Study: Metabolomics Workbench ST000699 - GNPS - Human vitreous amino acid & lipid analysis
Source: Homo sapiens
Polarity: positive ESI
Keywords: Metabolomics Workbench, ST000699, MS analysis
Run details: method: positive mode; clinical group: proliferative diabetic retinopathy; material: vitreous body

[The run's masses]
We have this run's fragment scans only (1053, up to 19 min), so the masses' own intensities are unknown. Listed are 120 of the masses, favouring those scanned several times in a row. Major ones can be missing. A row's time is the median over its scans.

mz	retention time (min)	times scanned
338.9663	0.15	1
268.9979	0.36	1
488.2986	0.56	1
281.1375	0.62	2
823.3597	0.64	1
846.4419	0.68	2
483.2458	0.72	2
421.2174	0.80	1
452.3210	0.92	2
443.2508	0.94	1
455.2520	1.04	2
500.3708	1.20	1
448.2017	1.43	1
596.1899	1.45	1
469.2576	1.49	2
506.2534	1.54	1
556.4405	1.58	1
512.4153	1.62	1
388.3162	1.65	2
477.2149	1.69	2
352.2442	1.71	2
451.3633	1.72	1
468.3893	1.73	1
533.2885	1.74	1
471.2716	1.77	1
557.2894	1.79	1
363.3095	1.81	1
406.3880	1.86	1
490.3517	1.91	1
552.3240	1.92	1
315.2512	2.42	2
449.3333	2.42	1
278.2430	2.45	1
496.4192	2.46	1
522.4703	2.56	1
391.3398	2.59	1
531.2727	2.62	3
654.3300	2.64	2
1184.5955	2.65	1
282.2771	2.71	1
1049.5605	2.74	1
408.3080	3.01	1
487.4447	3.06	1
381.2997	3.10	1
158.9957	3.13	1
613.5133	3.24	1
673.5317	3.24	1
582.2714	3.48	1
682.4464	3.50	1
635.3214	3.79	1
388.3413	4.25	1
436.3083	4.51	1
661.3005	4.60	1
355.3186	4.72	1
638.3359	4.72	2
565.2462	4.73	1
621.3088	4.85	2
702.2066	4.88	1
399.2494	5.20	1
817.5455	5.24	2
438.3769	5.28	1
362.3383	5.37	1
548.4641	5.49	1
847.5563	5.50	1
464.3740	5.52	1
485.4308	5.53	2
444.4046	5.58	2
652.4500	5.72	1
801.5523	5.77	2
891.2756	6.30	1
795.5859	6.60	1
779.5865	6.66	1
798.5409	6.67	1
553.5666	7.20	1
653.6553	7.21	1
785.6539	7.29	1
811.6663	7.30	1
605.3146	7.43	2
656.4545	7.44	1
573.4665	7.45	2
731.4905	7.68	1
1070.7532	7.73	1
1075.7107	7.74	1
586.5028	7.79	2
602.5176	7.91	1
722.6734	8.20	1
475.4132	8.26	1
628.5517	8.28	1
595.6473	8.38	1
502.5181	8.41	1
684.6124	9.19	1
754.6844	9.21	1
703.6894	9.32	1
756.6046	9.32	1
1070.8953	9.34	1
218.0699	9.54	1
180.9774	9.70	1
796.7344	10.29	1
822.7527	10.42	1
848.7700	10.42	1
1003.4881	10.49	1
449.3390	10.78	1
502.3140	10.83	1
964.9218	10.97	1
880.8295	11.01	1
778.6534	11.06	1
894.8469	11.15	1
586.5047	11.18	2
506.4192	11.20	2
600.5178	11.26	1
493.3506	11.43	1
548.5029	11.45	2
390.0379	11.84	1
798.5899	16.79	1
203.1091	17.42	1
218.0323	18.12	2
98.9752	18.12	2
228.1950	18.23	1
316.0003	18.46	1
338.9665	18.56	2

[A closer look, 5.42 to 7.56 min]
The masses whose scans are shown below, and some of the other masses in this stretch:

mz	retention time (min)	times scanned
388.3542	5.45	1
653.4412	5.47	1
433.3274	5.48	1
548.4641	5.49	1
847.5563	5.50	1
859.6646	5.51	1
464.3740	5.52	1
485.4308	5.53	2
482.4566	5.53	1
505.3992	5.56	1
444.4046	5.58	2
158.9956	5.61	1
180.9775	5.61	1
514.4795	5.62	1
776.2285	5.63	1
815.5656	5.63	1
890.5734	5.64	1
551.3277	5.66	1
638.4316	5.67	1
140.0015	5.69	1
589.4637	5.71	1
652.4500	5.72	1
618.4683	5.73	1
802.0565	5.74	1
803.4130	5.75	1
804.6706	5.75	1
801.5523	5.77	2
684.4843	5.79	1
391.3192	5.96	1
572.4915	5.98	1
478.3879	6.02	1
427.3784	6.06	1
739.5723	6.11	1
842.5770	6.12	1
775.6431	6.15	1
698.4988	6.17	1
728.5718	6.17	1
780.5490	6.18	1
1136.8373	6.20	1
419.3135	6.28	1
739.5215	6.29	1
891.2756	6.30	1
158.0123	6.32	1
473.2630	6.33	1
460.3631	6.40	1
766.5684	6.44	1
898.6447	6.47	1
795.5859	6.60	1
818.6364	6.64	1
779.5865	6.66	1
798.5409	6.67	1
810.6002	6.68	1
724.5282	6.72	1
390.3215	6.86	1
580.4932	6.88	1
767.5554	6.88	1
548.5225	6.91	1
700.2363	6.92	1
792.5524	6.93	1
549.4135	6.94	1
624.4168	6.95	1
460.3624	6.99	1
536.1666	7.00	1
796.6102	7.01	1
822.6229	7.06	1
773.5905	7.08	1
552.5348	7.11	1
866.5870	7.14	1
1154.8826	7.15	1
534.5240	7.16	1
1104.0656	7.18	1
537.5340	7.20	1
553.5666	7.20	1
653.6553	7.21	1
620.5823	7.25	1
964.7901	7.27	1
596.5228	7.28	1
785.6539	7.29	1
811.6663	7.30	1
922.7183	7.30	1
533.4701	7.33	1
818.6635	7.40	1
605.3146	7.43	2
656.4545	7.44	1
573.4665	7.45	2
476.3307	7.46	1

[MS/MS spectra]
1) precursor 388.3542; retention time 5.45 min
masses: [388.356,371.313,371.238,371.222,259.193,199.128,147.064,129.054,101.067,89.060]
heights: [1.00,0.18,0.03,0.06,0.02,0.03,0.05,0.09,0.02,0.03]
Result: The ion is C24H47NNaO+. This ion alone may not settle the call.

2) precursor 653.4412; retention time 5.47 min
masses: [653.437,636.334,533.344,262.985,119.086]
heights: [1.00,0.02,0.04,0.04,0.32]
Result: Best ion formula, uncertain: C40H61O7+. This ion alone may not settle the call.
Assigned peaks:
- 119.086 C9H11+
- 533.344 C31H49O7+
- 653.437 C40H61O7+ (precursor)

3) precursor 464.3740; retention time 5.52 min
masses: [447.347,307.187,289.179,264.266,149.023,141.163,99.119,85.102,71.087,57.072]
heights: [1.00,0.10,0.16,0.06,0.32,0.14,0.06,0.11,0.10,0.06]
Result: Likely formula C28H46O4 ([M+NH4]+, ion C28H50NO4+).
Assigned peaks:
- 85.102 C6H13+
- 141.163 C10H21+
- 149.023 C8H5O3+
- 447.347 C28H47O4+ (NH3 lost)

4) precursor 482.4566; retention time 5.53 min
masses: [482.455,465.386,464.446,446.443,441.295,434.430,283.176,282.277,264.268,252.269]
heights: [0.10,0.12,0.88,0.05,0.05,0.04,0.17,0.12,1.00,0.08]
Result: Fragments are those of a ceramide. Mass fits Cer 18:1;O2/12:0, C30H59NO3, as [M+H]+.
Assigned peaks:
- 252.269 C17H34N+
- 264.268 C18H34N+
- 464.446 C30H58NO2+ (H2O lost)
- 482.455 C30H60NO3+ (precursor)

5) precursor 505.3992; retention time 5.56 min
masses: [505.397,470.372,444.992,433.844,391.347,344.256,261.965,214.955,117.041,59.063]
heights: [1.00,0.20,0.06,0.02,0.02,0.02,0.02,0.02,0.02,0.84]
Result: The ion is C30H53N2O4+. This ion alone may not settle the call.

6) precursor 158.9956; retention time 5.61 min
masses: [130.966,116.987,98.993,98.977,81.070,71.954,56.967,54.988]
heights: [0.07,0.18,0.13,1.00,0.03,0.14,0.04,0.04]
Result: Reads as inorganic or metal-containing ion.

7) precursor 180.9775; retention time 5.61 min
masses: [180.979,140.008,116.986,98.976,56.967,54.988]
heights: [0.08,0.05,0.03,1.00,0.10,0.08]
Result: Reads as inorganic or metal-containing ion.

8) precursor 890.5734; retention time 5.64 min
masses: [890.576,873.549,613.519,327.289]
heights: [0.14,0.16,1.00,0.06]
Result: Likely formula C46H81O13P ([M+NH4]+, ion C46H85NO13P+). Likely class: Glycerophospholipids.
Assigned peaks:
- 327.289 C20H39O3+
- 613.519 C40H69O4+
- 873.549 C46H82O13P+ (NH3 lost)
- 890.576 C46H85NO13P+ (precursor)

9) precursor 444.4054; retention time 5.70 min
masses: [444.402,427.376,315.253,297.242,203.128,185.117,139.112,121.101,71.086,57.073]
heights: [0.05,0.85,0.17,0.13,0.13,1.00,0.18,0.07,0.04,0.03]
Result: The ion is C26H54NO4+. Likely class: Fatty Acyls.
Assigned peaks:
- 71.086 C5H11+
- 121.101 C9H13+
- 139.112 C9H15O+
- 185.117 C10H17O3+
- 203.128 C10H19O4+
- 315.253 C18H35O4+
- 427.376 C26H51O4+ (NH3 lost)
- 444.402 C26H54NO4+ (precursor)

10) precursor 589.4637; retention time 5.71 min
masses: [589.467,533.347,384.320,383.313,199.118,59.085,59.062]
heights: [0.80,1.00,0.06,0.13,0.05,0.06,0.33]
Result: Small ions: 59.085 C4H11+, 59.062 C2H7N2+. No formula scored well. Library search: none.

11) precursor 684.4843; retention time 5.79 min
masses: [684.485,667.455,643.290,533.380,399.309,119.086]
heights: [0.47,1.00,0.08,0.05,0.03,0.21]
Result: Small ions: 119.086 C9H11+. No formula scored well. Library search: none.

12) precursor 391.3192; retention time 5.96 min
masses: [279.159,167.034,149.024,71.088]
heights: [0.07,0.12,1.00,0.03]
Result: Best ion formula, uncertain: C25H43O3+. This spectrum alone may not be enough to confirm it.

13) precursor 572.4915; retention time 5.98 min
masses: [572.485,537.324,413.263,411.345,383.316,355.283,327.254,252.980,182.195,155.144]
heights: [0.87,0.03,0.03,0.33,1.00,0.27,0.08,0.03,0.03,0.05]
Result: Likely formula C33H62O6 ([M+NH4]+, ion C33H66NO6+). Likely class: Glycerolipids.
Assigned peaks:
- 155.144 C10H19O+
- 327.254 C19H35O4+
- 355.283 C21H39O4+
- 383.316 C23H43O4+
- 411.345 C25H47O4+
- 572.485 C33H66NO6+ (precursor)

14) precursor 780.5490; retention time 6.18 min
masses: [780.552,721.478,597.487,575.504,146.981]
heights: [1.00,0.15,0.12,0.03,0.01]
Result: Likely formula C42H80NO8P ([M+Na]+, ion C42H80NNaO8P+). Likely class: Glycerophospholipids.
Assigned peaks:
- 146.981 C2H5NaO4P+
- 721.478 C39H71NaO8P+ (C3H9N lost)
- 780.552 C42H80NNaO8P+ (precursor)

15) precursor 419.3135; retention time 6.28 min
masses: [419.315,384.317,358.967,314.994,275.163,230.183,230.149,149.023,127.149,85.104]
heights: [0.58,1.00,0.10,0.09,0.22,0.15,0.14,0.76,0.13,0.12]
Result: Likely formula C26H42O4 ([M+H]+, ion C26H43O4+).

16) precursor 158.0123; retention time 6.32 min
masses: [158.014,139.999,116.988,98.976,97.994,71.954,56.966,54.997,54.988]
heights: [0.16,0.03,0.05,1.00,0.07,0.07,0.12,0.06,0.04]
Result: Reads as inorganic or metal-containing ion.

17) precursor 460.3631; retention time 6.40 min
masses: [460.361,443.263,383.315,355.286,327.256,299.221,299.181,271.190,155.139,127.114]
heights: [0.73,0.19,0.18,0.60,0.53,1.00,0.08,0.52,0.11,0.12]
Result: The ion is C25H50NO6+. Likely class: Glycerolipids.
Assigned peaks:
- 271.190 C15H27O4+
- 299.221 C17H31O4+
- 327.256 C22H33NO+•
- 355.286 C21H39O4+
- 383.315 C23H43O4+ (C2H7NO2 lost)
- 460.361 C25H50NO6+ (precursor)

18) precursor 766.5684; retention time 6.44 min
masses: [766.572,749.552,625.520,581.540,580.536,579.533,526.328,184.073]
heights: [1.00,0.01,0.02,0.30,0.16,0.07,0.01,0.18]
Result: Best ion formula, uncertain: C44H81NO7P+. A better scan would help confirm this.
Assigned peaks:
- 184.073 C5H15NO4P+
- 526.328 C28H49NO6P+
- 579.533 C37H71O4+
- 749.552 C44H78O7P+ (NH3 lost)
- 766.572 C44H81NO7P+ (precursor)

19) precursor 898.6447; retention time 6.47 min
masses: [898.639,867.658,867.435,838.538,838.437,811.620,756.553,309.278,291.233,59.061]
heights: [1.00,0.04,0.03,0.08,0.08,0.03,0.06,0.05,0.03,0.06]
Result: Small ions: 59.061 C2H7N2+. No formula scored well. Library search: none.

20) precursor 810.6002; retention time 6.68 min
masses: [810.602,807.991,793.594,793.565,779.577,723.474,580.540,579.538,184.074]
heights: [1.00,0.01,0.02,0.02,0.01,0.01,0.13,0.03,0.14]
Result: Lipid: PC 38:4 (C46H84NO8P, [M+H]+). Only the total of carbons and double bonds is known.
Assigned peaks:
- 184.074 C5H15NO4P+
- 793.594 C46H84NO7P+•
- 810.602 C46H85NO8P+ (precursor)

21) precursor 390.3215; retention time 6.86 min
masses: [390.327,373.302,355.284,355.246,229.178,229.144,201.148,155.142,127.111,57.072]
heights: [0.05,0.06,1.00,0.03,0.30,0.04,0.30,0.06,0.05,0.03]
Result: Best ion formula, uncertain: C21H44NO5+.
Assigned peaks:
- 127.111 C8H15O+
- 155.142 C10H19O+
- 201.148 C11H21O3+
- 355.284 C21H39O4+ (H2O + NH3 lost)

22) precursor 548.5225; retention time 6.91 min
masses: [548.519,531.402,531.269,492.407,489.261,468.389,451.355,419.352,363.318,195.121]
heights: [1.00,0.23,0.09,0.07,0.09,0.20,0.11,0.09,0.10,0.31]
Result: No formula scored well. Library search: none.

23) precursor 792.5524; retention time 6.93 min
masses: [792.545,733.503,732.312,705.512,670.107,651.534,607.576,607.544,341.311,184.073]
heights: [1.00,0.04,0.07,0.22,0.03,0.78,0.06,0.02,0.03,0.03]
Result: Lipid: PE 40:6 (C45H78NO8P, [M+H]+). Sum composition; the individual chains are not resolved.

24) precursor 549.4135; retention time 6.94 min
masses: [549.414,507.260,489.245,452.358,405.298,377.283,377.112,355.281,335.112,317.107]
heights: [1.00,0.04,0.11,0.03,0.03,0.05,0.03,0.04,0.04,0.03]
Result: The ion is C31H58NaO6+. This ion alone may not settle the call.

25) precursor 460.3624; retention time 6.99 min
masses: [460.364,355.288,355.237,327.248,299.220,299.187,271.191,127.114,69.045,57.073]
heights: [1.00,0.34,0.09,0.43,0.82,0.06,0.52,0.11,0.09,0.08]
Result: Best ion formula, uncertain: C23H51NNaO6+. This ion alone may not settle the call.

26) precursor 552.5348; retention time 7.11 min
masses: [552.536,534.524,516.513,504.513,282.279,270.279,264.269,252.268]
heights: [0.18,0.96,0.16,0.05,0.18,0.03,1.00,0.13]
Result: Cer 18:1;O2/17:0, C35H69NO3, [M+H]+; ceramide by its class-specific fragments. Double-bond positions are not determined.
Assigned peaks:
- 252.268 C17H34N+
- 264.269 C18H34N+
- 282.279 C18H36NO+
- 504.513 C34H66NO+ (CH4O2 lost)
- 516.513 C35H66NO+ (2 H2O lost)
- 534.524 C35H68NO2+ (H2O lost)
- 552.536 C35H70NO3+ (precursor)

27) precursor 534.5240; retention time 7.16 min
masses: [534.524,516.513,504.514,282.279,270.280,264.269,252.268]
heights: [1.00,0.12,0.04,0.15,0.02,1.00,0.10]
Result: Comes out with scan 26, and the two masses fit one molecule, C35H69NO3, as [M+H]+ there and [M+H-H2O]+ here. The ion is then C35H68NO2+.
Assigned peaks:
- 252.268 C17H34N+
- 264.269 C18H34N+
- 282.279 C18H36NO+
- 516.513 C35H66NO+ (H2O lost)
- 534.524 C35H68NO2+ (precursor)

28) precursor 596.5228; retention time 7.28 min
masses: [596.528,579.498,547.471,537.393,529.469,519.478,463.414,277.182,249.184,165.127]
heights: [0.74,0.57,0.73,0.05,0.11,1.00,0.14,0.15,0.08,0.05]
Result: Best ion formula, uncertain: C36H70NO5+.
Assigned peaks:
- 165.127 C11H17O+
- 249.184 C16H25O2+
- 277.182 C17H25O3+
- 463.414 C30H55O3+
- 519.478 C34H63O3+ (C2H7NO2 lost)
- 547.471 C35H63O4+
- 579.498 C36H67O5+ (NH3 lost)
- 596.528 C36H70NO5+ (precursor)

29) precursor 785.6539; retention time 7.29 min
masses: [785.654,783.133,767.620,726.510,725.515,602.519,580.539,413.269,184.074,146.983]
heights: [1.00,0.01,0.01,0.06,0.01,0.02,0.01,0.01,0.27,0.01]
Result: Lipid SM 40:2;O2 (C45H89N2O6P, [M+H]+); chains and positions are not fixed.
Assigned peaks:
- 184.074 C5H15NO4P+
- 785.654 C45H90N2O6P+ (precursor)

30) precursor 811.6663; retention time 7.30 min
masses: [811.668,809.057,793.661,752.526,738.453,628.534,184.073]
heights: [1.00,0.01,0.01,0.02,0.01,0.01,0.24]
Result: Fragments are those of a sphingomyelin. Mass fits SM 42:3;O2, C47H91N2O6P, as [M+H]+. Sum composition; the individual chains are not resolved.
Assigned peaks:
- 184.073 C5H15NO4P+
- 793.661 C47H90N2O5P+ (H2O lost)
- 811.668 C47H92N2O6P+ (precursor)

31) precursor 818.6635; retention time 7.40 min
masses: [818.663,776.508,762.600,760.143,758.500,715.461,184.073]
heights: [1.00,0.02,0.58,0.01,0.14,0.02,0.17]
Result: Likely formula C46H92NO8P ([M+H]+, ion C46H93NO8P+). Likely class: Glycerophospholipids.
Assigned peaks:
- 184.073 C5H15NO4P+
- 762.600 C42H85NO8P+ (C4H8 lost)
- 818.663 C46H93NO8P+ (precursor)

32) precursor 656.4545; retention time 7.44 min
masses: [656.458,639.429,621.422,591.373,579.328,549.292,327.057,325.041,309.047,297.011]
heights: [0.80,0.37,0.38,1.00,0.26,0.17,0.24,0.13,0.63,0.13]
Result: Precursor loses NH3 to 639.429, H2O + NH3 to 621.422. No formula scored well. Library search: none.

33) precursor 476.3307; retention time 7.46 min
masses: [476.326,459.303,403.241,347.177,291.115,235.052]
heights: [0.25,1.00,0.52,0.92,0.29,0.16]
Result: [M+NH4]+ of C28H43O3P; best candidate, uncertain: bis(2,4-ditert-butylphenyl) hydrogen phosphite, CC(C)(C)c1ccc(OP(O)Oc2ccc(C(C)(C)C)cc2C(C)(C)C)c(C(C)(C)C)c1. Likely class: Benzene and substituted derivatives.
Chance of each structure for C28H43O3P [M+NH4]+:
- bis(2,4-ditert-butylphenyl) hydrogen phosphite, CC(C)(C)c1ccc(OP(O)Oc2ccc(C(C)(C)C)cc2C(C)(C)C)c(C(C)(C)C)c1 (0.55)
- none of these (0.45)
Assigned peaks:
- 235.052 C12H12O3P+
- 291.115 C16H20O3P+
- 347.177 C20H28O3P+
- 403.241 C24H36O3P+ (C4H11N lost)
- 459.303 C28H44O3P+ (NH3 lost)
- 476.326 C28H47NO3P+ (precursor)

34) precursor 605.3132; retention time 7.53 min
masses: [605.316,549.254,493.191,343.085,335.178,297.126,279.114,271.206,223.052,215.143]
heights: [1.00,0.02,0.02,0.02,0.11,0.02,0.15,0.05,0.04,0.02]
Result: Level 2: Bis (2,4-di-tert-butylphenyl) pentaerythritol diphosphite | C33H50O6P2 | [M+H]+ | CC(C)(C)c1ccc(OP2OCC3(CO2)COP(Oc2ccc(C(C)(C)C)cc2C(C)(C)C)OC3)c(C(C)(C)C)c1.
Assigned peaks:
- 215.143 C15H19O+
- 223.052 C11H12O3P+
- 271.206 C19H27O+
- 605.316 C33H51O6P2+ (precursor)

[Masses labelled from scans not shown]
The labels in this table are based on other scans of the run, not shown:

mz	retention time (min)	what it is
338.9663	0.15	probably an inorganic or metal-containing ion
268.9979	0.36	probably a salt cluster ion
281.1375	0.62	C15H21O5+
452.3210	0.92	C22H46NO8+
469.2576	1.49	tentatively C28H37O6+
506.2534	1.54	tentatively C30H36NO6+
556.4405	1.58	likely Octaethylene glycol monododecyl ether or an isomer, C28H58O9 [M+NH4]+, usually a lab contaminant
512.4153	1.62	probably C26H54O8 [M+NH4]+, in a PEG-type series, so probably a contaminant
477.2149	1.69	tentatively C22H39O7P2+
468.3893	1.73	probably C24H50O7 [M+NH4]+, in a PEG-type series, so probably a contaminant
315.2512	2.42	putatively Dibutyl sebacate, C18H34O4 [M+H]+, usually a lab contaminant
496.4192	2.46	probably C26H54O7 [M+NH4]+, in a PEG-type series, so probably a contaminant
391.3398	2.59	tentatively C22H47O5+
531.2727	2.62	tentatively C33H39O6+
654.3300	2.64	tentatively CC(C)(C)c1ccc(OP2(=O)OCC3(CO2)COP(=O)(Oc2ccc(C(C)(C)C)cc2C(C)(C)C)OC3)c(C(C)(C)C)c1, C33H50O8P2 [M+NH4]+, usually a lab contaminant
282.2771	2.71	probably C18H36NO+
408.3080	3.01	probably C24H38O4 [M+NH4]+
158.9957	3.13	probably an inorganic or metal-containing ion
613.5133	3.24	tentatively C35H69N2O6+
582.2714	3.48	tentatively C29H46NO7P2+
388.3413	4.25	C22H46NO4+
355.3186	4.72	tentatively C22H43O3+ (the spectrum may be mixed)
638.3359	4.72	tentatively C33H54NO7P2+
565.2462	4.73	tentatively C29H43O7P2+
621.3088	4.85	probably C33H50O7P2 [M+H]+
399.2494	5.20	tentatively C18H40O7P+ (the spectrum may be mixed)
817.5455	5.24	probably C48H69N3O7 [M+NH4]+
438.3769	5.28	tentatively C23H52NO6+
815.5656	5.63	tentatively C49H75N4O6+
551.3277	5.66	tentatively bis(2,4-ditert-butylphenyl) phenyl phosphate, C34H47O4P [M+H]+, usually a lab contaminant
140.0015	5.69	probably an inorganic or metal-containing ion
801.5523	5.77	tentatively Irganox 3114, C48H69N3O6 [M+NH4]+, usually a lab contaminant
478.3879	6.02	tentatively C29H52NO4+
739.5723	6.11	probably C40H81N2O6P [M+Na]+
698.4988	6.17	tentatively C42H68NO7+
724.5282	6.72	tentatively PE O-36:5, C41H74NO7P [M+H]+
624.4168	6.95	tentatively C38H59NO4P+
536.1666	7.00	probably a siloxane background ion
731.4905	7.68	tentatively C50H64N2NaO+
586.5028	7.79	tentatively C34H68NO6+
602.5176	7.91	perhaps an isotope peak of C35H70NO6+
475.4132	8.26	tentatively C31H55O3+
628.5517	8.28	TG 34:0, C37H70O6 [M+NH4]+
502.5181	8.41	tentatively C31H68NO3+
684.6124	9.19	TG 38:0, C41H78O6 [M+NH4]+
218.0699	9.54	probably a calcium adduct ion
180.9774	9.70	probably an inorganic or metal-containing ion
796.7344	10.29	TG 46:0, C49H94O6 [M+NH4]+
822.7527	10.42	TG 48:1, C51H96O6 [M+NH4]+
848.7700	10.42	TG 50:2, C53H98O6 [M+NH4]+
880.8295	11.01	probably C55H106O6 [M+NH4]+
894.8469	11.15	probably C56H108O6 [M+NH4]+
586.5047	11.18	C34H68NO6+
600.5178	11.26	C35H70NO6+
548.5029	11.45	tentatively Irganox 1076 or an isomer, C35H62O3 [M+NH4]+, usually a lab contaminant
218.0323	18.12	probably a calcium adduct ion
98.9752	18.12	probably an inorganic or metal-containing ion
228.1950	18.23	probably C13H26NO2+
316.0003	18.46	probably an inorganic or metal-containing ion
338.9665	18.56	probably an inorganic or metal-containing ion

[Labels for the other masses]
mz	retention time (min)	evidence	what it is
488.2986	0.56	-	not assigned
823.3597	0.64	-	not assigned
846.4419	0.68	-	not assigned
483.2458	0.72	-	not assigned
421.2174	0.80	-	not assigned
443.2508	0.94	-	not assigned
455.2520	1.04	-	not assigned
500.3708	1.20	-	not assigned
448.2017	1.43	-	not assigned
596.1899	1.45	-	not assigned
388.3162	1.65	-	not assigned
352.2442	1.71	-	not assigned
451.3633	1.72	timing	probably [M+H]+ of the molecule that gives 468.3893 (C24H50O7), in a PEG-type series, so probably a contaminant
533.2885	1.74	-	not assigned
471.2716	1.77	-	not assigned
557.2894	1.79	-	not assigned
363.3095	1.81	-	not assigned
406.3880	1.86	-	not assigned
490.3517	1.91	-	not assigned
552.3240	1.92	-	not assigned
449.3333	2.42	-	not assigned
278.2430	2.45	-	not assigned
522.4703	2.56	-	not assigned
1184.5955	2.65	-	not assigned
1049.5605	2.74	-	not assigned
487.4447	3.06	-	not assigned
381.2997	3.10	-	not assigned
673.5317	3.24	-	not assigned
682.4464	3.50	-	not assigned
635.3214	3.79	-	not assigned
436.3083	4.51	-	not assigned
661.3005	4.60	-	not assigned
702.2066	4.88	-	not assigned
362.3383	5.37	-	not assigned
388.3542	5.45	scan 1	probably C24H47NNaO+
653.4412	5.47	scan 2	tentatively C40H61O7+
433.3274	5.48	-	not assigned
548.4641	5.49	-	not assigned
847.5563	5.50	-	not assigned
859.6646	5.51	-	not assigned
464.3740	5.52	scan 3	probably C28H46O4 [M+NH4]+
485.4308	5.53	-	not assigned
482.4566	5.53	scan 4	Cer 18:1;O2/12:0, C30H59NO3 [M+H]+
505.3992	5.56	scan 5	probably C30H53N2O4+
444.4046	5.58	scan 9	C26H54NO4+
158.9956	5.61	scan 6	probably an inorganic or metal-containing ion
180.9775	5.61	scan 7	probably an inorganic or metal-containing ion
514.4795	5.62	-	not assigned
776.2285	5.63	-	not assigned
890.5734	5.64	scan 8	probably C46H81O13P [M+NH4]+
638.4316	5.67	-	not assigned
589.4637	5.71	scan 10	not assigned
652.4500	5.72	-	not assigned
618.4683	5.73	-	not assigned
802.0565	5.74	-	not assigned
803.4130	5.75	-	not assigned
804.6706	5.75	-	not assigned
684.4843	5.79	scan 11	not assigned
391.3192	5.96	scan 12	tentatively C25H43O3+
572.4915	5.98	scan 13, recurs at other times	probably C33H62O6 [M+NH4]+ (perhaps background, or a peak's tail)
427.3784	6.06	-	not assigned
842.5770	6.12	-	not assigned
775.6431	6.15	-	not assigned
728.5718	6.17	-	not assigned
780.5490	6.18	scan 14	probably C42H80NO8P [M+Na]+
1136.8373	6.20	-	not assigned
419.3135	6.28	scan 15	probably C26H42O4 [M+H]+
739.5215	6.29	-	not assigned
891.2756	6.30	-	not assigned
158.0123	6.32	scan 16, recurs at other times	probably an inorganic or metal-containing ion (perhaps background, or a peak's tail)
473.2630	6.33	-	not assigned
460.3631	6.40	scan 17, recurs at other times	C25H50NO6+ (perhaps background, or a peak's tail)
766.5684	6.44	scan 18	tentatively C44H81NO7P+
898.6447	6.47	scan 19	not assigned
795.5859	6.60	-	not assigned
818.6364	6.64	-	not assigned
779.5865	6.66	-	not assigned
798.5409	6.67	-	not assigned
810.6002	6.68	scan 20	PC 38:4, C46H84NO8P [M+H]+
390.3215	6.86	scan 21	tentatively C21H44NO5+
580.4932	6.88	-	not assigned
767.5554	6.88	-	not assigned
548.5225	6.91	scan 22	not assigned
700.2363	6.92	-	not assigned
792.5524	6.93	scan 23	PE 40:6, C45H78NO8P [M+H]+
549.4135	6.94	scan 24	probably C31H58NaO6+
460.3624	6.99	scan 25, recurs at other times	tentatively C23H51NNaO6+ (perhaps background, or a peak's tail)
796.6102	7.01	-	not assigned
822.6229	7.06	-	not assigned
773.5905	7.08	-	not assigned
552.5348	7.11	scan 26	Cer 18:1;O2/17:0, C35H69NO3 [M+H]+
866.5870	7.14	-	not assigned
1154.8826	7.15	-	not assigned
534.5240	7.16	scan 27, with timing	probably [M+H-H2O]+ of the molecule that gives 552.5348 (Cer 18:1;O2/17:0)
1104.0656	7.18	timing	probably [2M+H]+ of the molecule that gives 552.5348 (Cer 18:1;O2/17:0)
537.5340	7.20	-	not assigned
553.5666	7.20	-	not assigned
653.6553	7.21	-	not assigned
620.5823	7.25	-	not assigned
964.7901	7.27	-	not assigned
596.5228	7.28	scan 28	tentatively C36H70NO5+
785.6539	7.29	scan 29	SM 40:2;O2, C45H89N2O6P [M+H]+
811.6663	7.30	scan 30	SM 42:3;O2, C47H91N2O6P [M+H]+
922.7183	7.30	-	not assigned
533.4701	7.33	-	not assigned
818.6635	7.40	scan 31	probably C46H92NO8P [M+H]+
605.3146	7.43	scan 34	putatively Bis (2,4-di-tert-butylphenyl) pentaerythritol diphosphite, C33H50O6P2 [M+H]+, usually a lab contaminant
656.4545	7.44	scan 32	not assigned
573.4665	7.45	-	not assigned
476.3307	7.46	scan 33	tentatively bis(2,4-ditert-butylphenyl) hydrogen phosphite, C28H43O3P [M+NH4]+, usually a lab contaminant
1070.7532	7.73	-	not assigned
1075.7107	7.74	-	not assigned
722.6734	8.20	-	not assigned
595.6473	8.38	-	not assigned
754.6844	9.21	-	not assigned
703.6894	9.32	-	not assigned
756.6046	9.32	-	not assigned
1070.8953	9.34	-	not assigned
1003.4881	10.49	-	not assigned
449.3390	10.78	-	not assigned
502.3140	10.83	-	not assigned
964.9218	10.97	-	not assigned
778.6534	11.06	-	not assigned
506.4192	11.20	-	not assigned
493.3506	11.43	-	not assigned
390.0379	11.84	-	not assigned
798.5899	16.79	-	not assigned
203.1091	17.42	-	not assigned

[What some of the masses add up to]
- At 1.73 min, 2 masses probably come from one molecule, C24H50O7, in a PEG-type series, so probably a contaminant: 468.3893 [M+NH4]+ and 451.3633 [M+H]+.
- At 7.11 min, 3 masses probably come from one molecule, Cer 18:1;O2/17:0 (C35H69NO3): 552.5348 [M+H]+, 534.5240 [M+H-H2O]+ and 1104.0656 [2M+H]+.